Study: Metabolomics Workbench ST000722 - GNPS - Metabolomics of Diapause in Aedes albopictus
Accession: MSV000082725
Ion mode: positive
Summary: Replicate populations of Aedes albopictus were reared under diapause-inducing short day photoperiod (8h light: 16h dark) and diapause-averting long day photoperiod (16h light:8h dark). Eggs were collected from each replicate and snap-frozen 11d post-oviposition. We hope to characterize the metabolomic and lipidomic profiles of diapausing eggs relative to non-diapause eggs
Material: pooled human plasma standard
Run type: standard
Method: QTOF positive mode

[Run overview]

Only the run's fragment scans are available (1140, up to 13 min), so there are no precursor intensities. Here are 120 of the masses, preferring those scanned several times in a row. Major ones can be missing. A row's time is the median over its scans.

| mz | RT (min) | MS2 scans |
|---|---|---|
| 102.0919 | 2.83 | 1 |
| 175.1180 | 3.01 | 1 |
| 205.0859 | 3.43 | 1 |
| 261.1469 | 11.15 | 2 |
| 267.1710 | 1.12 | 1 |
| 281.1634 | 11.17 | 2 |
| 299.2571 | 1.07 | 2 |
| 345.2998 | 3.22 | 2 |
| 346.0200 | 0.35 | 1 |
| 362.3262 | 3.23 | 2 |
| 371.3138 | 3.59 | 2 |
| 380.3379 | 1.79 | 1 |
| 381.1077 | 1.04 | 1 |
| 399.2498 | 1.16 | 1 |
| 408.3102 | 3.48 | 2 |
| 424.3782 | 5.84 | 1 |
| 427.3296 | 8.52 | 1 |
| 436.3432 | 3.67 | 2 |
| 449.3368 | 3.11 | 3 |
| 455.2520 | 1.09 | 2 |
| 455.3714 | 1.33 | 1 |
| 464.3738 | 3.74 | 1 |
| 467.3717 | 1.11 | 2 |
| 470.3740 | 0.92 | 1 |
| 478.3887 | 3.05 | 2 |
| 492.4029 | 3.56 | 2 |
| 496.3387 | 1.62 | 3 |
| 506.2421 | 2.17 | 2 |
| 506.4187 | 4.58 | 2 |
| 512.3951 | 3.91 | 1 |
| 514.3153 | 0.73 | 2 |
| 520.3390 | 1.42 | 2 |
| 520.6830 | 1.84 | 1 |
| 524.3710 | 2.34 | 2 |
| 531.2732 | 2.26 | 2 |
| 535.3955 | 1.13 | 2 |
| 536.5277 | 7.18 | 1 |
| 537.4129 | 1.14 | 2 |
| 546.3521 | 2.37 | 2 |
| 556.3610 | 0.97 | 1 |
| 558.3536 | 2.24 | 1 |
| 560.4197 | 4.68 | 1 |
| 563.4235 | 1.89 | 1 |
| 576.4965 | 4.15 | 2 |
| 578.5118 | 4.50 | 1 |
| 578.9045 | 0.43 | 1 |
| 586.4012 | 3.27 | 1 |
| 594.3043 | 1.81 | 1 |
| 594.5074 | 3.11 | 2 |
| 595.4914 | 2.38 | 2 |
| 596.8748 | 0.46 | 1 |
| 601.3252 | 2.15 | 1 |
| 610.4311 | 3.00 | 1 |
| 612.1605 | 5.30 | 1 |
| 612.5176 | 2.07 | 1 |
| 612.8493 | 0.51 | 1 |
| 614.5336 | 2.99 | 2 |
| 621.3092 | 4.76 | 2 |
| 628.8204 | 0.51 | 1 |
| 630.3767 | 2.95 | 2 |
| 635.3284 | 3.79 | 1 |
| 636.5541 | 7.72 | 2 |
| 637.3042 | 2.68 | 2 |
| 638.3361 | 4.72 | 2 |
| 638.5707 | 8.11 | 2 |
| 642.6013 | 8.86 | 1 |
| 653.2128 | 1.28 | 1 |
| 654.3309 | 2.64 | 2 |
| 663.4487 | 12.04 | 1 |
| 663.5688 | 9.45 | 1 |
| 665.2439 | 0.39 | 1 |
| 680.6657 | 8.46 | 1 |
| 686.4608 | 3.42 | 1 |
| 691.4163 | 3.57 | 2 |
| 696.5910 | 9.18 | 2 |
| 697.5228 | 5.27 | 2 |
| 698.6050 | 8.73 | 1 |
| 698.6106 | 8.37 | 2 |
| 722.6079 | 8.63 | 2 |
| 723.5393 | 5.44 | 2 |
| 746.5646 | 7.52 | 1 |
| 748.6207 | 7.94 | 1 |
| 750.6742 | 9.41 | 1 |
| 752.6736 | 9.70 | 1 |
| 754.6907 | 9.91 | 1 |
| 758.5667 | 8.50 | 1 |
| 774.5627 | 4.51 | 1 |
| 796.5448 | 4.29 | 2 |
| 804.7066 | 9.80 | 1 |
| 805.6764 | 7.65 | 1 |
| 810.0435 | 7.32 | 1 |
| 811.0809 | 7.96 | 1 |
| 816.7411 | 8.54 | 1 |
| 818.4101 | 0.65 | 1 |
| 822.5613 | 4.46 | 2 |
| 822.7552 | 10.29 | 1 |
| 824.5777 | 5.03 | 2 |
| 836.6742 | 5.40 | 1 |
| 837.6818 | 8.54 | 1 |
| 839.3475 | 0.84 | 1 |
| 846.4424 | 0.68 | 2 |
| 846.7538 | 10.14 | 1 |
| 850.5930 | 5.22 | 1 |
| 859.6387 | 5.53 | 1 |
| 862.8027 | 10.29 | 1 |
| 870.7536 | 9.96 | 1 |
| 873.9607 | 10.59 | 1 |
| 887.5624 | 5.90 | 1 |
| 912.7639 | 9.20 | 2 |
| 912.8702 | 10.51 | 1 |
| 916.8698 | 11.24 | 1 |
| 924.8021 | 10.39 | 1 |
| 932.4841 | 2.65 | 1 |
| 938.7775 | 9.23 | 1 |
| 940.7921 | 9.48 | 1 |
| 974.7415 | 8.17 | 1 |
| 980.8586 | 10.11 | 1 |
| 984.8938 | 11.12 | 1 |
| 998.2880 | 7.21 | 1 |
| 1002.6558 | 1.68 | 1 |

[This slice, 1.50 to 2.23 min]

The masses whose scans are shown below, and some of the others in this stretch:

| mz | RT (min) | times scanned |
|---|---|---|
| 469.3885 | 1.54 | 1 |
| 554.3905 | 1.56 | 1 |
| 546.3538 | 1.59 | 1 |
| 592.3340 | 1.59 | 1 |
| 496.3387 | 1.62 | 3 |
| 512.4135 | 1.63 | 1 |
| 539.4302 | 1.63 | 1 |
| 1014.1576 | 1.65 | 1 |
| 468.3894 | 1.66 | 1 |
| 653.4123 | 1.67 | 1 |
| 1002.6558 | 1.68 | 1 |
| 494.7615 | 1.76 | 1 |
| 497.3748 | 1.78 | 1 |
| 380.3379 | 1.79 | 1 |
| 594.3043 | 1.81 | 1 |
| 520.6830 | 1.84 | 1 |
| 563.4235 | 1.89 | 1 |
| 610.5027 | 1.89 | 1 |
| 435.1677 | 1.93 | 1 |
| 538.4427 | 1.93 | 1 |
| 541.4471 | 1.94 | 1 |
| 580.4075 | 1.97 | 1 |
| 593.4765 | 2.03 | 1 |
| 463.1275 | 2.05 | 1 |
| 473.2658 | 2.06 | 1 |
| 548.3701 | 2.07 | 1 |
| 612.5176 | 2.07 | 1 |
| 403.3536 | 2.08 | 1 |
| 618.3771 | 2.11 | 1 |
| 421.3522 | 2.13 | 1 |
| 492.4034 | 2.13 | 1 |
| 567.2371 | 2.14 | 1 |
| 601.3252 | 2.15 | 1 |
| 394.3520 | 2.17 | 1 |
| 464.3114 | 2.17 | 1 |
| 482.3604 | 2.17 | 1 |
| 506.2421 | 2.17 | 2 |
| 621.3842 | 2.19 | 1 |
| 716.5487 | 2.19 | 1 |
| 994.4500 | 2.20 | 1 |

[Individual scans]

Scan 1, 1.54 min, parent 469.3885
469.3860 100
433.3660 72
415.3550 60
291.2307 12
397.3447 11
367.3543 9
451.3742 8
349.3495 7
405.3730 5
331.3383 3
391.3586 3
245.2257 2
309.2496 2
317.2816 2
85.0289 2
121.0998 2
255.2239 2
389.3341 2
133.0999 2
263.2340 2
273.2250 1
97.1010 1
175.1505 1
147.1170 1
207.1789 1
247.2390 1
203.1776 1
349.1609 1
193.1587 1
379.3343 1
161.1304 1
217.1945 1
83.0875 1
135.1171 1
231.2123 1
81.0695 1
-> C28H53O5+; most likely C28H52O5 as [M+H]+. No structure assigned. Confidence 0.87.
Peak assignments:
- 469.3860 precursor
- 433.3660 C28H49O3+ (2 H2O lost)
- 415.3550 C28H47O2+ (3 H2O lost)
- 405.3730 C27H49O2+ (CH2O2 + H2O lost)
- 397.3447 C28H45O+
- 367.3543 C24H47O2+ (C4H6O3 lost)

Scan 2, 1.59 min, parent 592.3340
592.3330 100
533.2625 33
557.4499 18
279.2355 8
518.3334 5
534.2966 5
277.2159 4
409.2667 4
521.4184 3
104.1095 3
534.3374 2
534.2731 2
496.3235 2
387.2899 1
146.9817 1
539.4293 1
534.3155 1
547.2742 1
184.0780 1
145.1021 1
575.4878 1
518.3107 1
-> Tentatively the lipid LPC 22:5 (C30H52NO7P, [M+Na]+). Confidence 0.60.
Peak assignments:
- 592.3330 precursor
- 533.2625 C27H43NaO7P+ (C3H9N lost)
- 387.2899 C25H39O3+
- 277.2159 C18H29O2+
- 146.9817 C2H5NaO4P+

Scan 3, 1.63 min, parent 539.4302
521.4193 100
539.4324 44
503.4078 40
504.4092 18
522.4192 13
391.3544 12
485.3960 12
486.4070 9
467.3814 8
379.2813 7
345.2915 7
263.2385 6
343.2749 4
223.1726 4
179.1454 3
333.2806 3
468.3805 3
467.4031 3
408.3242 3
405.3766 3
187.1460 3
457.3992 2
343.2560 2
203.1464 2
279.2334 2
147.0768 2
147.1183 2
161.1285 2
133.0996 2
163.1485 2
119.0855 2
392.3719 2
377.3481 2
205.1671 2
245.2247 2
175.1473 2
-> C32H59O6+; most likely C32H58O6 as [M+H]+. No structure assigned. Confidence 0.71.
Peak assignments:
- 539.4324 precursor
- 521.4193 C32H57O5+ (H2O lost)
- 503.4078 C32H55O4+ (2 H2O lost)
- 485.3960 C32H53O3+ (3 H2O lost)
- 391.3544 C26H47O2+ (C6H12O4 lost)
- 263.2385 C18H31O+
Structure candidates for C32H58O6 [M+H]+, most likely first:
- 0.11 13,20-dioxodotriacontanedioic acid, O=C(O)CCCCCCCCCCCC(=O)CCCCCCC(=O)CCCCCCCCCCCC(=O)O
- 0.89 not listed

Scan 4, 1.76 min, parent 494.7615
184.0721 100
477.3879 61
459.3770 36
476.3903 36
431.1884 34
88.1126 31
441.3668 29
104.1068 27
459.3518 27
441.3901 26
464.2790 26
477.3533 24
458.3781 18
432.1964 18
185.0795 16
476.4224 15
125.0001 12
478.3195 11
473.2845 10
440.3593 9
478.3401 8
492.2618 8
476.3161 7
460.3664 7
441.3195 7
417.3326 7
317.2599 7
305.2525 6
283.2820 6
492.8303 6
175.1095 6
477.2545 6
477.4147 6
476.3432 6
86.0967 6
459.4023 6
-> By mass alone: 104.1068 C5H14NO+, 88.1126 C5H14N+, 86.0967 C5H12N+. Often a marker: 104.1068 (choline); isomers are possible. No confident formula. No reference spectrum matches.

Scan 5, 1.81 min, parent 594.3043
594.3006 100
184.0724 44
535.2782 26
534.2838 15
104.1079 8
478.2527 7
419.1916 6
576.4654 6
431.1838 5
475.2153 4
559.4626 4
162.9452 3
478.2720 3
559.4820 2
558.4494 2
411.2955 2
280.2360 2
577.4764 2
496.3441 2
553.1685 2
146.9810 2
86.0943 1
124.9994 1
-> Neutral losses: C2H4O2 to 534.2838. By mass alone: 104.1079 C5H14NO+. Often a marker: 104.1079 (choline); isomers are possible. No confident formula. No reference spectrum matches.

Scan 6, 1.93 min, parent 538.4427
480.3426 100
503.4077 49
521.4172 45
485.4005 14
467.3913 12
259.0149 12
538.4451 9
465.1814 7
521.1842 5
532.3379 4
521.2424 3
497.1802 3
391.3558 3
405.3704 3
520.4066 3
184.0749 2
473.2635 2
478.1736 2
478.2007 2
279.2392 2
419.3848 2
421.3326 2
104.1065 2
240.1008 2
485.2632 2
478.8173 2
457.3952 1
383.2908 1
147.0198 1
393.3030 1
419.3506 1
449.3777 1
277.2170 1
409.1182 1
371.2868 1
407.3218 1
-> Neutral losses: NH3 to 521.4172, H2O + NH3 to 503.4077. No confident formula. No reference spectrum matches.

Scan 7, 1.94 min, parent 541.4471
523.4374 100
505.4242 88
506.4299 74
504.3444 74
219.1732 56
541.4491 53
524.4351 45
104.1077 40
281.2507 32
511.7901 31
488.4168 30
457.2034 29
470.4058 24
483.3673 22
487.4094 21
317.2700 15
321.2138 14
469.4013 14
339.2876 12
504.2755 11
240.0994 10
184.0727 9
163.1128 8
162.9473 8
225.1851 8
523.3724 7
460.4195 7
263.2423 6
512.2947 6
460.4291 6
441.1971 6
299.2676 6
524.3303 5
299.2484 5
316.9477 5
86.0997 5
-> Neutral losses: H2O to 523.4374, 2 H2O to 505.4242. By mass alone: 163.1128 C11H15O+, 104.1077 C5H14NO+. Often a marker: 104.1077 (choline); isomers are possible. No confident formula. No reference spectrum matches.

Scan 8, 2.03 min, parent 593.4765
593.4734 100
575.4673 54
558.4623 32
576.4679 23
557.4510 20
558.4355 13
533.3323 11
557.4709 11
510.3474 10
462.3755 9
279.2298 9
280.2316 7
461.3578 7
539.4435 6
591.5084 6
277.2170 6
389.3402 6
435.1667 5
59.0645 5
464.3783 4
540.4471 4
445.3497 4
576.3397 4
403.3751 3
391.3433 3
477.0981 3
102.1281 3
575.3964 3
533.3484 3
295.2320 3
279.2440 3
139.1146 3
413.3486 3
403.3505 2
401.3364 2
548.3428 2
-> The ion is C36H65O6+. A better scan would help confirm this.

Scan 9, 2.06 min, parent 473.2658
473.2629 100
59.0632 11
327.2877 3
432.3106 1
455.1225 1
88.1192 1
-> Ion formula probably C22H43NaO7P+. Another ion of the same compound would help confirm this.

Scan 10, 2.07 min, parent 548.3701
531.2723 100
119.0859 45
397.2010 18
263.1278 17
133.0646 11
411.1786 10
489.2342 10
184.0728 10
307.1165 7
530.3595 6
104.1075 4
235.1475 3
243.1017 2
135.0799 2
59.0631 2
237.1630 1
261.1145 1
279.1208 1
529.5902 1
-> The ion is C28H55NO7P+.

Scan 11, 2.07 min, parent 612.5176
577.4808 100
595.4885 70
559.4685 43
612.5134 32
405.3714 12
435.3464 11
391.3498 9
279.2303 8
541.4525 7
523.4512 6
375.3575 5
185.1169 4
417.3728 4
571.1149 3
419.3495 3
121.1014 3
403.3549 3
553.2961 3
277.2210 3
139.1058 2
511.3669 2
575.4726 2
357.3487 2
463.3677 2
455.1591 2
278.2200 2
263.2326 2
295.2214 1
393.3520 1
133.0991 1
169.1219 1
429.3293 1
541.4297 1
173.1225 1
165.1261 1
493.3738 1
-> C36H70NO6+; most likely C36H66O6 as [M+NH4]+. No structure assigned. Confidence 0.85.
Peak assignments:
- 612.5134 precursor
- 577.4808 C36H65O5+ (H2O + NH3 lost)
- 559.4685 C36H63O4+ (2 H2O + NH3 lost)
- 523.4512 C36H59O2+
- 405.3714 C27H49O2+
- 279.2303 C18H31O2+

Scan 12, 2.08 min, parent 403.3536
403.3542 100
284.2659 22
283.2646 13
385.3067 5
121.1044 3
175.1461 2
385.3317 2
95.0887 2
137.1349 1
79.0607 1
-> The ion is C27H47O2+. May be an in-source fragment.

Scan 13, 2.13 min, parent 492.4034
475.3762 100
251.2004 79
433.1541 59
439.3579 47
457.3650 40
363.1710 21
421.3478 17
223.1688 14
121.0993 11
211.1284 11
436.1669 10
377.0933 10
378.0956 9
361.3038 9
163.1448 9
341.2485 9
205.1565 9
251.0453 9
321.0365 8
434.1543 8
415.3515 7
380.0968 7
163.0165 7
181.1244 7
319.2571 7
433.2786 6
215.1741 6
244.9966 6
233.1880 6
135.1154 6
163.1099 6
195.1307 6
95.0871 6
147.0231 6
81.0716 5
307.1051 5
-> Ion formula probably C30H54NO4+. A better scan would help confirm this. Confidence 0.75.
Peak assignments:
- 475.3762 C30H51O4+ (NH3 lost)
- 457.3650 C30H49O3+ (H2O + NH3 lost)
- 439.3579 C30H47O2+ (2 H2O + NH3 lost)
- 421.3478 C30H45O+
- 251.2004 C16H27O2+
- 223.1688 C14H23O2+

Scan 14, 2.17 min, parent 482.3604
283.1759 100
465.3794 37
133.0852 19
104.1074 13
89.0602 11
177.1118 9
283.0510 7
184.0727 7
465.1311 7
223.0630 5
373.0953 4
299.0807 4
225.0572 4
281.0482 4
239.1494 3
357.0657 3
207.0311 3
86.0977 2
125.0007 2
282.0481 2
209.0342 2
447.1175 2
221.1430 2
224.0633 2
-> Ion formula probably C24H53NO6P+.

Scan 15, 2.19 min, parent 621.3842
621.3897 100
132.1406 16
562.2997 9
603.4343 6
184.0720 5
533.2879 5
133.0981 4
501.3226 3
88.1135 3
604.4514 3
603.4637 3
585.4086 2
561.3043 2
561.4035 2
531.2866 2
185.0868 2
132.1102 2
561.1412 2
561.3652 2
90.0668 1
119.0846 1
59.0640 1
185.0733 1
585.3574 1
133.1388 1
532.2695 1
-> Neutral losses: HCl to 585.4086, C2H4O2 to 561.3652. No confident formula. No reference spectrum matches.

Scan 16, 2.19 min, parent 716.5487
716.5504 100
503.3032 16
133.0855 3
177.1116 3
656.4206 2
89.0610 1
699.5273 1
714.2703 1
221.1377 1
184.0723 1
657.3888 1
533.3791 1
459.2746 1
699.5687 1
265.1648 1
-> [M+NH4]+ of C36H74O12; a weak lead is CCCCCCCCCCCCCCOCCOCCOCCOCCOCCOCCOCCOCCOCCOCCOCCO or something close to it. Confidence 0.56. Likely class: Organooxygen compounds. A better scan would help confirm this.
Peak assignments:
- 716.5504 precursor
- 699.5273 C36H75O12+ (NH3 lost)
- 503.3032 C22H47O12+
- 221.1377 C10H21O5+
- 177.1116 C8H17O4+
- 133.0855 C6H13O3+

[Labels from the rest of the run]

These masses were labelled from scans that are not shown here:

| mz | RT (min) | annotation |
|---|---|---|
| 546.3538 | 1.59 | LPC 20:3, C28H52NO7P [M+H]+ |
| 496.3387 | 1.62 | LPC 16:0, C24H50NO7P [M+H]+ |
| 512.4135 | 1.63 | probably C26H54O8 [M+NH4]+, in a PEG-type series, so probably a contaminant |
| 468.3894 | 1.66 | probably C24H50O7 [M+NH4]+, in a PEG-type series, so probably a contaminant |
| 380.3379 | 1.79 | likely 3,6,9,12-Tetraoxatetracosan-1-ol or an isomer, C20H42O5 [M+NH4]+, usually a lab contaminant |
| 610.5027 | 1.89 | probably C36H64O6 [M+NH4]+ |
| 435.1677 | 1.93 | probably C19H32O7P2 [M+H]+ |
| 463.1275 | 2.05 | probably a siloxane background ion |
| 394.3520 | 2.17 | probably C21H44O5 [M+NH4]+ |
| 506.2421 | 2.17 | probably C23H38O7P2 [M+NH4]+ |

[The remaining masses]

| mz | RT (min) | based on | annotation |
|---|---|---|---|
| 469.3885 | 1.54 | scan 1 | probably C28H52O5 [M+H]+ |
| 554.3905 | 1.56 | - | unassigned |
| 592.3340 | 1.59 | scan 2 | tentatively LPC 22:5, C30H52NO7P [M+Na]+ |
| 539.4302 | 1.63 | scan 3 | probably C32H58O6 [M+H]+ |
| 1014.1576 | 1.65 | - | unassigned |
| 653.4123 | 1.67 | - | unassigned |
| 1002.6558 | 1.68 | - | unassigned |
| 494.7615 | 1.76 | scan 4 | unassigned |
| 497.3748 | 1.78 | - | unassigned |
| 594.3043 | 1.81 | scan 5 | unassigned |
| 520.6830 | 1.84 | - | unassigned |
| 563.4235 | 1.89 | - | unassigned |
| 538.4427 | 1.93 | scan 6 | unassigned |
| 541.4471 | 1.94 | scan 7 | unassigned |
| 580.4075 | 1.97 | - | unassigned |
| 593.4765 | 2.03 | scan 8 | probably C36H65O6+ |
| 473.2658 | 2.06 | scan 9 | tentatively C22H43NaO7P+ |
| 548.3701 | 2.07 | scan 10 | probably C28H55NO7P+ |
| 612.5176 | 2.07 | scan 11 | probably C36H66O6 [M+NH4]+ |
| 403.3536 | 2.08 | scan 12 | probably C27H47O2+ |
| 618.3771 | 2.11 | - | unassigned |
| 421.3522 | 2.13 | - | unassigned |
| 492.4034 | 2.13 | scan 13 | tentatively C30H54NO4+ |
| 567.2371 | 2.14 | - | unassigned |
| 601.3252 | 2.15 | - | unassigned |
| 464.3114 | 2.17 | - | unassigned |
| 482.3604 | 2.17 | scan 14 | tentatively C24H53NO6P+ |
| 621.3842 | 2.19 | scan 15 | unassigned |
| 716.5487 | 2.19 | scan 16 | tentatively CCCCCCCCCCCCCCOCCOCCOCCOCCOCCOCCOCCOCCOCCOCCOCCO or an isomer, C36H74O12 [M+NH4]+, usually a lab contaminant |
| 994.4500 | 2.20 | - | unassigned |